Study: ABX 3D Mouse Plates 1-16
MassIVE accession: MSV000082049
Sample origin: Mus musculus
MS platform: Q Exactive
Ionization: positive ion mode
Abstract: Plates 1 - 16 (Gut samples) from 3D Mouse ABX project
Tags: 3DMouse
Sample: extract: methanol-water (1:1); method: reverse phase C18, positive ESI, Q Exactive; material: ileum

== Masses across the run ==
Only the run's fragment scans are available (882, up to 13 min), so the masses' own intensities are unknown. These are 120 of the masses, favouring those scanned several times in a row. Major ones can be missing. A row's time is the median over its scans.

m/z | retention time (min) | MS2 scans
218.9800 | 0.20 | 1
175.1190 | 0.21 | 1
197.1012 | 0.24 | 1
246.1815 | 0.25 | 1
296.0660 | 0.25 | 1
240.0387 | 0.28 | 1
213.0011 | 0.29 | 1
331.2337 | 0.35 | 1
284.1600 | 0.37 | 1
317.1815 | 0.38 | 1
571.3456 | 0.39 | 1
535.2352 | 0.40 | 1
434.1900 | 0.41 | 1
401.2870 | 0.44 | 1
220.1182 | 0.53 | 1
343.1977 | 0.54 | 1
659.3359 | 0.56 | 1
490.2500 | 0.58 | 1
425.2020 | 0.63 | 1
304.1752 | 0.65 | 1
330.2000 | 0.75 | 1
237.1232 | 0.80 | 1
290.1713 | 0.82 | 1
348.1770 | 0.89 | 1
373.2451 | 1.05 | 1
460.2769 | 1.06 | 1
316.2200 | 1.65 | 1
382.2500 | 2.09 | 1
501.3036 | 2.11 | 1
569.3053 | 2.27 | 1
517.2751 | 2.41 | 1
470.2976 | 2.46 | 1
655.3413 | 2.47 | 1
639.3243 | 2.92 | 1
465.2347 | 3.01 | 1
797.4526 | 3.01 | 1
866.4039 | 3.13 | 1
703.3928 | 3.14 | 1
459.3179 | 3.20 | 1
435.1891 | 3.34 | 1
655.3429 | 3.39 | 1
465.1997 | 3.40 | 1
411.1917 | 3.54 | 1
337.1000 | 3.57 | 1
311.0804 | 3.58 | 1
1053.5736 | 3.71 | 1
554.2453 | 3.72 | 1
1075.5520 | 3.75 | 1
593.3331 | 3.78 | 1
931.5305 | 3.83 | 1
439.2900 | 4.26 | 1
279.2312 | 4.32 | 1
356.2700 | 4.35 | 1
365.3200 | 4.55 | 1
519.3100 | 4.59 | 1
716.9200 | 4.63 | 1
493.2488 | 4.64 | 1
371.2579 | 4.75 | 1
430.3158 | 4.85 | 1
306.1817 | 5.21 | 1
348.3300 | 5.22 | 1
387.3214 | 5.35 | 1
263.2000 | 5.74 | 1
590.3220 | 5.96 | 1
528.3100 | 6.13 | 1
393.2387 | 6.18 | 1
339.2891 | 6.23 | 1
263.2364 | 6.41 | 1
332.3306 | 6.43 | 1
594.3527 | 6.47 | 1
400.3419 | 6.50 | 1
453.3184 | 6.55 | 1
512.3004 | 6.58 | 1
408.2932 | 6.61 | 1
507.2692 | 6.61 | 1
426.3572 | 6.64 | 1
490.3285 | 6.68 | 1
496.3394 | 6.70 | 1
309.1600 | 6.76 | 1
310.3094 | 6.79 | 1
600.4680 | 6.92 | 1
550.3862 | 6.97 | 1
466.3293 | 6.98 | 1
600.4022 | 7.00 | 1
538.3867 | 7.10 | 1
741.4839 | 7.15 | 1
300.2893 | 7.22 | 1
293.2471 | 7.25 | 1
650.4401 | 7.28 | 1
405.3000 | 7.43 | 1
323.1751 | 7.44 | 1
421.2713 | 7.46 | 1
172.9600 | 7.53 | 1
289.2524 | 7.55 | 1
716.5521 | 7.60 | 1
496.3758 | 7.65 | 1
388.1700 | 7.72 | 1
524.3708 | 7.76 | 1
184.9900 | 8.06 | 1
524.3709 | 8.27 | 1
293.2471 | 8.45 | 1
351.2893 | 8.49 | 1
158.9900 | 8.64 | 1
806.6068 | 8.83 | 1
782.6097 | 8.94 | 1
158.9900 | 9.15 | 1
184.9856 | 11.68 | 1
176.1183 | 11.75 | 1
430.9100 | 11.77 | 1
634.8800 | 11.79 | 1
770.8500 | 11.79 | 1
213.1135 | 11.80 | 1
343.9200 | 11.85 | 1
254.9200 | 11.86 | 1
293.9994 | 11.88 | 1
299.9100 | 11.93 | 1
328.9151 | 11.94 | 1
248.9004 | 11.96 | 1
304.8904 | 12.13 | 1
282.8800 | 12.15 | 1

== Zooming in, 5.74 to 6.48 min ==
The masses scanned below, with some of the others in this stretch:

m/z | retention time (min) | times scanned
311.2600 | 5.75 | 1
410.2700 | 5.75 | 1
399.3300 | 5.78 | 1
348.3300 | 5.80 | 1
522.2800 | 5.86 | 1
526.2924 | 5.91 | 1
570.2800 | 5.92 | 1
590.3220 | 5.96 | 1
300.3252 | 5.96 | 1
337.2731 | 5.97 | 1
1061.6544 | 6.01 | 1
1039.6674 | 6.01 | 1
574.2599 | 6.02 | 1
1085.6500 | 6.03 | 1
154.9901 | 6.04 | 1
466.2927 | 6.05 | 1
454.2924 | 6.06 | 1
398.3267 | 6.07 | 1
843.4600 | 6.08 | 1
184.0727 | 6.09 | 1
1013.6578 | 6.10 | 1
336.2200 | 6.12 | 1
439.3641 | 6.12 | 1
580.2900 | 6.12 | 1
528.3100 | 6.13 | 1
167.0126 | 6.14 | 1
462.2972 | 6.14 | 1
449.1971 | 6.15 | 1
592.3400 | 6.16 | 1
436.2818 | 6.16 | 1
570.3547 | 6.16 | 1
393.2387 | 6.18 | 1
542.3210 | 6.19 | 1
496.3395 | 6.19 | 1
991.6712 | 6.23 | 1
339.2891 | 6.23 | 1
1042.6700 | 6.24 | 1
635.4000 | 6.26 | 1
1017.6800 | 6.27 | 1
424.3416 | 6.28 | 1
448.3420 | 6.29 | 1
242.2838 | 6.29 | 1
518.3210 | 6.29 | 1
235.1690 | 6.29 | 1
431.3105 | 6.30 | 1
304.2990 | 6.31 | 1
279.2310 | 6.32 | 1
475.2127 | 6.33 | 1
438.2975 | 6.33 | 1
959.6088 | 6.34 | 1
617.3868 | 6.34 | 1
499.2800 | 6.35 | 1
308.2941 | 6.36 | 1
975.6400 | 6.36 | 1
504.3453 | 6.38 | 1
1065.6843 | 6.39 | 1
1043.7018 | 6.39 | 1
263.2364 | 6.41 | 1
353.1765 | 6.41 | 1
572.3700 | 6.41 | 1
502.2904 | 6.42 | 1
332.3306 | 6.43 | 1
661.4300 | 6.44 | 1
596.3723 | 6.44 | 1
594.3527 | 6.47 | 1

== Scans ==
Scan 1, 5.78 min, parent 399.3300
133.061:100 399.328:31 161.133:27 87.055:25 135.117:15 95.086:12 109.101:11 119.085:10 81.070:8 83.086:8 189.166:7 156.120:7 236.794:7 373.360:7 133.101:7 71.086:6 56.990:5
Low-mass fragments fit 161.133 C12H17+, 135.117 C10H15+, 133.101 C10H13+, 119.085 C9H11+, 109.101 C8H13+, 95.086 C7H11+, 87.055 C3H7N2O+, 83.086 C6H11+, 81.070 C6H9+, 71.086 C5H11+.

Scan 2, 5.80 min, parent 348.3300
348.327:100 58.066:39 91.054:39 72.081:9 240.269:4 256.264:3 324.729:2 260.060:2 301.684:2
Low-mass fragments fit 91.054 C7H7+, 72.081 C4H10N+, 58.066 C3H8N+. Commonly read as 91.054 (benzyl or tropylium), though other structures fit.

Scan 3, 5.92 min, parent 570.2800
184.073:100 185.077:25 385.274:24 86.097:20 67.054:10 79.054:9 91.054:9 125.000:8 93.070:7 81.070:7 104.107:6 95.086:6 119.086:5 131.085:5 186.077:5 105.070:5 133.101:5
A weak lead: LPS 22:6, C28H44NO9P, [M+H]+. This scan alone may not settle the call.
Annotated peaks: 67.054: C5H7+; 79.054: C6H7+; 81.070: C6H9+; 86.097: C5H12N+; 91.054: C7H7+; 93.070: C7H9+; 95.086: C7H11+; 104.107: C5H14NO+; 105.070: C8H9+; 119.086: C9H11+; 125.000: C2H6O4P+; 131.085: C10H11+; 133.101: C10H13+; 184.073: C5H15NO4P+; 385.274: C25H37O3+

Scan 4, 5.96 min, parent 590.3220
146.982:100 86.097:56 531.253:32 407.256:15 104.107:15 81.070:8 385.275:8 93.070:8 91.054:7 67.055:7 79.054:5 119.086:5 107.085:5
A weak lead: LPC 22:6, C30H50NO7P, [M+Na]+.
Annotated peaks: 67.055: C5H7+; 79.054: C6H7+; 81.070: C6H9+; 86.097: C5H12N+; 91.054: C7H7+; 93.070: C7H9+; 104.107: C5H14NO+; 107.085: C8H11+; 119.086: C9H11+; 146.982: C2H5NaO4P+; 385.275: C25H37O3+

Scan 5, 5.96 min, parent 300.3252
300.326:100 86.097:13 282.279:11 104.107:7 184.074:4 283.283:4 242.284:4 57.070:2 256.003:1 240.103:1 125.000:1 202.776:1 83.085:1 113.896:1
Low-mass fragments fit 104.107 C5H14NO+, 86.097 C5H12N+, 83.085 C6H11+, 57.070 C4H9+. Commonly read as 104.107 (choline), though other structures fit.

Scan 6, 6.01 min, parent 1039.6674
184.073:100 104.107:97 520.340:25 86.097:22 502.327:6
Tentative composition C52H101N2O14P2+. Likely class: Glycerophospholipids.
Annotated peaks: 86.097: C5H12N+; 104.107: C5H14NO+; 184.073: C5H15NO4P+

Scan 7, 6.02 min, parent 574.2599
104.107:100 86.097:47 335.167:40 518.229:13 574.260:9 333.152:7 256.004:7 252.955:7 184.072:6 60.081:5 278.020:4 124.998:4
Low-mass fragments fit 104.107 C5H14NO+, 86.097 C5H12N+, 60.081 C3H10N+. Commonly read as 104.107 (choline), though other structures fit.

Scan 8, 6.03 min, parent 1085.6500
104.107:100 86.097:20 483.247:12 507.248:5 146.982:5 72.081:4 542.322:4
Tentative composition C54H100N2NaO14P2+.
Annotated peaks: 72.081: C4H10N+; 86.097: C5H12N+; 104.107: C5H14NO+; 146.982: C2H5NaO4P+

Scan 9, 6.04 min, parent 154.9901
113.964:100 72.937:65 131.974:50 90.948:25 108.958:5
Reads as inorganic or metal-containing ion.

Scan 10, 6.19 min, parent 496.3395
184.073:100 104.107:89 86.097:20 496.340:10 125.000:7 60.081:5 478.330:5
Lipid: LPC 16:0 (C24H50NO7P, [M+H]+). Branching and the place of the chain on the backbone are not determined.
Annotated peaks: 60.081: C3H10N+; 86.097: C5H12N+; 104.107: C5H14NO+; 125.000: C2H6O4P+; 184.073: C5H15NO4P+; 478.330: C24H49NO6P+ (loss of H2O); 496.340: C24H51NO7P+ precursor

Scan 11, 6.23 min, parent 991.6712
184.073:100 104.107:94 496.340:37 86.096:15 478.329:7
Appears at about the same time as scan 10, and together they fit one molecule, C24H50NO7P, as [M+H]+ there and [2M+H]+ here. The ion is then C48H101N2O14P2+.
Annotated peaks: 86.096: C5H12N+; 104.107: C5H14NO+; 184.073: C5H15NO4P+; 478.329: C24H49NO6P+; 496.340: C24H51NO7P+

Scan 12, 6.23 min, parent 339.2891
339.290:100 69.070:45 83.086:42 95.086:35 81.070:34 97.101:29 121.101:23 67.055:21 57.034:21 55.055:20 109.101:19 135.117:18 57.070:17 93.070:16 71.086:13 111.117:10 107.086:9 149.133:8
C21H39O3+; most likely C21H40O4 as [M+H-H2O]+. No structure assigned. Likely class: Glycerolipids.
Annotated peaks: 55.055: C4H7+; 57.034: C3H5O+; 57.070: C4H9+; 67.055: C5H7+; 69.070: C5H9+; 71.086: C5H11+; 81.070: C6H9+; 83.086: C6H11+; 93.070: C7H9+; 95.086: C7H11+; 97.101: C7H13+; 107.086: C8H11+; 109.101: C8H13+; 111.117: C8H15+; 121.101: C9H13+; 135.117: C10H15+; 149.133: C11H17+; 339.290: C21H39O3+ precursor

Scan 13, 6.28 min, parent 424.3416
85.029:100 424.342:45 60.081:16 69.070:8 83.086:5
The ion is C25H46NO4+. Likely class: Fatty Acyls.
Annotated peaks: 60.081: C3H10N+; 69.070: C5H9+; 83.086: C6H11+; 85.029: C4H5O2+; 424.342: C25H46NO4+ precursor

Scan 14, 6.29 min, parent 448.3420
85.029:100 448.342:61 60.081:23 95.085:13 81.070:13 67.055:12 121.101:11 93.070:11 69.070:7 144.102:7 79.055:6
C27H45NO4, seen as [M+H]+: CAR 20:4. The chain is known only by its carbons and double bonds.
Annotated peaks: 60.081: C3H10N+; 67.055: C5H7+; 69.070: C5H9+; 79.055: C6H7+; 81.070: C6H9+; 85.029: C4H5O2+; 93.070: C7H9+; 95.085: C7H11+; 121.101: C9H13+; 144.102: C7H14NO2+; 448.342: C27H46NO4+ precursor

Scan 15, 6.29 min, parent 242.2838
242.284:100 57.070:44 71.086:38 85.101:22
The ion is C16H36N+. Likely class: Organonitrogen compounds.
Annotated peaks: 57.070: C4H9+; 71.086: C5H11+; 85.101: C6H13+; 242.284: C16H36N+ precursor

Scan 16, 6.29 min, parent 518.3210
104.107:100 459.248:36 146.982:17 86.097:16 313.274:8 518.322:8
LPC 16:0, C24H50NO7P, [M+Na]+ (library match).
Annotated peaks: 86.097: C5H12N+; 104.107: C5H14NO+; 146.982: C2H5NaO4P+; 313.274: C19H37O3+; 459.248: C21H41NaO7P+ (loss of C3H9N); 518.322: C24H50NNaO7P+ precursor

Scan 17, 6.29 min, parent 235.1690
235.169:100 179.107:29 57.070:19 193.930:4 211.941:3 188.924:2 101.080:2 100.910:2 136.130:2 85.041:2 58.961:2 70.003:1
C15H23O2+; most likely C15H22O2 as [M+H]+. No structure assigned.
Annotated peaks: 57.070: C4H9+; 179.107: C11H15O2+ (loss of C4H8); 235.169: C15H23O2+ precursor
Candidates for C15H22O2 [M+H]+, with the chance of each: 3,5-Ditert-butyl-4-hydroxybenzaldehyde, CC(C)(C)c1cc(C=O)cc(C(C)(C)C)c1O: 46%; 3,5-Di-tert-butylsalicylaldehyde, CC(C)(C)c1cc(C=O)c(O)c(C(C)(C)C)c1: 7%; none of these: 47%

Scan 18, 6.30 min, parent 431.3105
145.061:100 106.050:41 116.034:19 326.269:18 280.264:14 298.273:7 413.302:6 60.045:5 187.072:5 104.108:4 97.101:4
C22H43N2O6+; most likely C22H42N2O6 as [M+H]+. No structure assigned. Likely class: Carboxylic acids and derivatives.
Annotated peaks: 60.045: C2H6NO+; 97.101: C7H13+; 104.108: C5H14NO+; 106.050: C3H8NO3+; 116.034: C4H6NO3+; 145.061: C5H9N2O3+; 187.072: C7H11N2O4+; 280.264: C18H34NO+; 326.269: C19H36NO3+; 413.302: C22H41N2O5+ (loss of H2O)

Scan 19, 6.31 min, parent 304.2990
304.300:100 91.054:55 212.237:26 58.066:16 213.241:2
Benzododecinium, CCCCCCCCCCCC[N+](C)(C)Cc1ccccc1 or a close isomer (C21H38N, [M]+). Likely class: Benzene and substituted derivatives.
Annotated peaks: 58.066: C3H8N+; 91.054: C7H7+; 212.237: C14H30N+ (loss of C7H8); 304.300: C21H38N+ precursor

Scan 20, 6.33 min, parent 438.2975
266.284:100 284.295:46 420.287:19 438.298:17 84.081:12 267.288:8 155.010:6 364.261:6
C21H44NO6P, seen as [M+H]+: LPE O-16:1.
Annotated peaks: 84.081: C5H10N+; 155.010: C3H8O5P+; 266.284: C18H36N+; 284.295: C18H38NO+; 364.261: C18H39NO4P+ (loss of C3H6O2); 420.287: C21H43NO5P+ (loss of H2O); 438.298: C21H45NO6P+ precursor

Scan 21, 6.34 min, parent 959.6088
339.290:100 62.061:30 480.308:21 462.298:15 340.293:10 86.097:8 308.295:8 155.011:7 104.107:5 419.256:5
The ion is C46H93N2O14P2+. Likely class: Glycerophospholipids.
Annotated peaks: 62.061: C2H8NO+; 86.097: C5H12N+; 104.107: C5H14NO+; 155.011: C3H8O5P+; 308.295: C20H38NO+; 339.290: C21H39O3+; 419.256: C21H40O6P+; 462.298: C23H45NO6P+; 480.308: C23H47NO7P+

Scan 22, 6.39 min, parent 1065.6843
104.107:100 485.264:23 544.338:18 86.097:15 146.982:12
The ion is C52H104N2NaO14P2+. Likely class: Glycerophospholipids.
Annotated peaks: 86.097: C5H12N+; 104.107: C5H14NO+; 146.982: C2H5NaO4P+

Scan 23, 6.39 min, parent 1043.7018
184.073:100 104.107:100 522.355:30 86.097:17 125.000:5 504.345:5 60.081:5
The ion is C52H105N2O14P2+. Likely class: Glycerophospholipids.
Annotated peaks: 60.081: C3H10N+; 86.097: C5H12N+; 104.107: C5H14NO+; 125.000: C2H6O4P+; 184.073: C5H15NO4P+; 504.345: C26H51NO6P+

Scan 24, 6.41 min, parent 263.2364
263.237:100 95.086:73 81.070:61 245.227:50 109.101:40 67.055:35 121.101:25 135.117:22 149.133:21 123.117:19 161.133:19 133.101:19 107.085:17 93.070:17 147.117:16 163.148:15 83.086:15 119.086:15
The ion is C18H31O+. Likely class: Fatty Acyls.
Annotated peaks: 67.055: C5H7+; 81.070: C6H9+; 83.086: C6H11+; 93.070: C7H9+; 95.086: C7H11+; 107.085: C8H11+; 109.101: C8H13+; 119.086: C9H11+; 121.101: C9H13+; 123.117: C9H15+; 133.101: C10H13+; 135.117: C10H15+; 147.117: C11H15+; 149.133: C11H17+; 161.133: C12H17+; 163.148: C12H19+; 245.227: C18H29+ (loss of H2O); 263.237: C18H31O+ precursor

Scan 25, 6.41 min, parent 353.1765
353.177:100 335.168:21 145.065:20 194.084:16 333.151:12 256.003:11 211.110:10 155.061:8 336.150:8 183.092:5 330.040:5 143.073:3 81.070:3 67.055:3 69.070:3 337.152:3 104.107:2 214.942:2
Formula only (level 4): C20H21FN4O, [M+H]+.
Annotated peaks: 67.055: C5H7+; 69.070: C5H9+; 81.070: C6H9+; 104.107: C5H14NO+; 143.073: C5H8FN4+; 145.065: C10H9O+; 183.092: C12H11N2+; 194.084: C13H10N2+•; 211.110: C13H13N3+•; 335.168: C20H20FN4+ (loss of H2O); 336.150: C20H19FN3O+ (loss of NH3); 353.177: C20H22FN4O+ precursor

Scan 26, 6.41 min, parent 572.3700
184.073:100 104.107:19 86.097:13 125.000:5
Level 3: LPC 22:4 | C30H54NO7P | [M+H]+. Double-bond position and branching are not determined.
Annotated peaks: 86.097: C5H12N+; 104.107: C5H14NO+; 125.000: C2H6O4P+; 184.073: C5H15NO4P+

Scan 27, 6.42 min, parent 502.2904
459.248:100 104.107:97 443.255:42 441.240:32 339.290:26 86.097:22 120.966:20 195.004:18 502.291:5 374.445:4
Likely the lipid LPE 18:1 (C23H46NO7P, [M+Na]+).
Annotated peaks: 86.097: C5H12N+; 104.107: C5H14NO+; 195.004: C3H9NaO6P+; 339.290: C21H39O3+; 459.248: C21H41NaO7P+ (loss of C2H5N); 502.291: C23H46NNaO7P+ precursor

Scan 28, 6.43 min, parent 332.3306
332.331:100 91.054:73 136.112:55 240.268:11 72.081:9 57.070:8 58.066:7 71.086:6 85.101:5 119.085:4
The ion is C23H42N+.
Annotated peaks: 57.070: C4H9+; 58.066: C3H8N+; 71.086: C5H11+; 72.081: C4H10N+; 85.101: C6H13+; 91.054: C7H7+; 119.085: C9H11+; 136.112: C9H14N+; 240.268: C16H34N+ (loss of C7H8); 332.331: C23H42N+ precursor

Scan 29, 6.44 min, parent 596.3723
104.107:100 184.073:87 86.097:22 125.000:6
Fragments are those of a lysophosphatidylcholine. Mass fits LPC 24:6, C32H54NO7P, as [M+H]+. Double-bond position and branching are not determined.
Annotated peaks: 86.097: C5H12N+; 104.107: C5H14NO+; 125.000: C2H6O4P+; 184.073: C5H15NO4P+

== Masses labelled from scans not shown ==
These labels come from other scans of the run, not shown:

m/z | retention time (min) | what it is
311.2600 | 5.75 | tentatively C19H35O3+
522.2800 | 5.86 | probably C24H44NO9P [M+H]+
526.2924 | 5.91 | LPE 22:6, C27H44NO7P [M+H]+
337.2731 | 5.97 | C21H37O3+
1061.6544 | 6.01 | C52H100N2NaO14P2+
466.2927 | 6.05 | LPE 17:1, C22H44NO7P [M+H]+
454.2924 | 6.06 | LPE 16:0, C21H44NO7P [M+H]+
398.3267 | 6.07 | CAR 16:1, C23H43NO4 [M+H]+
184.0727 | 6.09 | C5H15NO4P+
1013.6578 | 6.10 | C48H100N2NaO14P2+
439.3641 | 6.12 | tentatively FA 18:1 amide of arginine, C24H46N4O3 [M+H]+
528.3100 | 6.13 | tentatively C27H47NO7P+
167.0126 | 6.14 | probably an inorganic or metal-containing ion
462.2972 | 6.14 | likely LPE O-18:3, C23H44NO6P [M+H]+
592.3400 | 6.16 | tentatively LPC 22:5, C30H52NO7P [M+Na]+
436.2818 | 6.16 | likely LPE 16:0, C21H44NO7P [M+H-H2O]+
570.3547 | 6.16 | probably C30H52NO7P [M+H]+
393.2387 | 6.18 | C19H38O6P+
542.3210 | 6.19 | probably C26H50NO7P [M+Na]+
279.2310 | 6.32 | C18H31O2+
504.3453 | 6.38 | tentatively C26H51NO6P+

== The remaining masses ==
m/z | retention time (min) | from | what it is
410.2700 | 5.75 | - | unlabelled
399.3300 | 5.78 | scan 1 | unlabelled
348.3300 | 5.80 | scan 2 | unlabelled
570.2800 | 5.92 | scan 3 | tentatively LPS 22:6, C28H44NO9P [M+H]+
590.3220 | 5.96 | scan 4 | tentatively LPC 22:6, C30H50NO7P [M+Na]+
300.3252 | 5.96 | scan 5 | unlabelled
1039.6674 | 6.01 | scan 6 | tentatively C52H101N2O14P2+
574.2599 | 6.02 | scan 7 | unlabelled
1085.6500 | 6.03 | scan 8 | tentatively C54H100N2NaO14P2+
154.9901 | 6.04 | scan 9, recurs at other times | probably an inorganic or metal-containing ion (perhaps background, or a peak's tail)
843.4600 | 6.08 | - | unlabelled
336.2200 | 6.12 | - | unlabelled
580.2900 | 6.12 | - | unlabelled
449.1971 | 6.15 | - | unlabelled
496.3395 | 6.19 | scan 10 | LPC 16:0, C24H50NO7P [M+H]+
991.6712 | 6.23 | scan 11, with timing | probably [2M+H]+ of the molecule that gives 496.3395 (LPC 16:0)
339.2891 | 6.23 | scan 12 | probably C21H40O4 [M+H-H2O]+
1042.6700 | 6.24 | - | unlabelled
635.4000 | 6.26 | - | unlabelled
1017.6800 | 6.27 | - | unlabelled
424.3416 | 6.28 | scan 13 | C25H46NO4+
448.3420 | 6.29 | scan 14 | putatively CAR 20:4, C27H45NO4 [M+H]+
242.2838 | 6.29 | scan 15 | C16H36N+
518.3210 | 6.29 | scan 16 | putatively LPC 16:0, C24H50NO7P [M+Na]+
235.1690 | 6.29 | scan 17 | probably C15H22O2 [M+H]+
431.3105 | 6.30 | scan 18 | probably C22H42N2O6 [M+H]+
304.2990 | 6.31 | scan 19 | Benzododecinium or an isomer, C21H38N [M]+, usually a lab contaminant
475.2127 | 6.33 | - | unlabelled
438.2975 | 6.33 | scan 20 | putatively LPE O-16:1, C21H44NO6P [M+H]+
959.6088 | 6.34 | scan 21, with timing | probably [2M+H]+ of the molecule that gives 502.2904 (likely LPE 18:1)
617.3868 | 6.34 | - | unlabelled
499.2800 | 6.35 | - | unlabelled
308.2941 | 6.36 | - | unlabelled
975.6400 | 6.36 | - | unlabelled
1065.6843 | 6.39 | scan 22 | C52H104N2NaO14P2+
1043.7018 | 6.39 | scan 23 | C52H105N2O14P2+
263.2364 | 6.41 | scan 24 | C18H31O+
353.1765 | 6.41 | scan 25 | probably C20H21FN4O [M+H]+
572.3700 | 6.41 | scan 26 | LPC 22:4, C30H54NO7P [M+H]+
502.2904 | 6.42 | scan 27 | likely LPE 18:1, C23H46NO7P [M+Na]+
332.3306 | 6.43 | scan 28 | C23H42N+
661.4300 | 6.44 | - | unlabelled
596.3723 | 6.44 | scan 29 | LPC 24:6, C32H54NO7P [M+H]+
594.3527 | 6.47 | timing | probably [M+Na]+ of the molecule that gives 572.3700 (LPC 22:4)

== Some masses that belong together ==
- At 6.19 min, 2 masses probably come from one molecule, LPC 16:0 (C24H50NO7P): 496.3395 [M+H]+ and 991.6712 [2M+H]+.
- At 6.41 min, 2 masses probably come from one molecule, LPC 22:4 (C30H54NO7P): 572.3700 [M+H]+ and 594.3527 [M+Na]+.
- At 6.42 min, 2 masses probably come from one molecule, likely LPE 18:1 (C23H46NO7P): 502.2904 [M+Na]+ and 959.6088 [2M+H]+.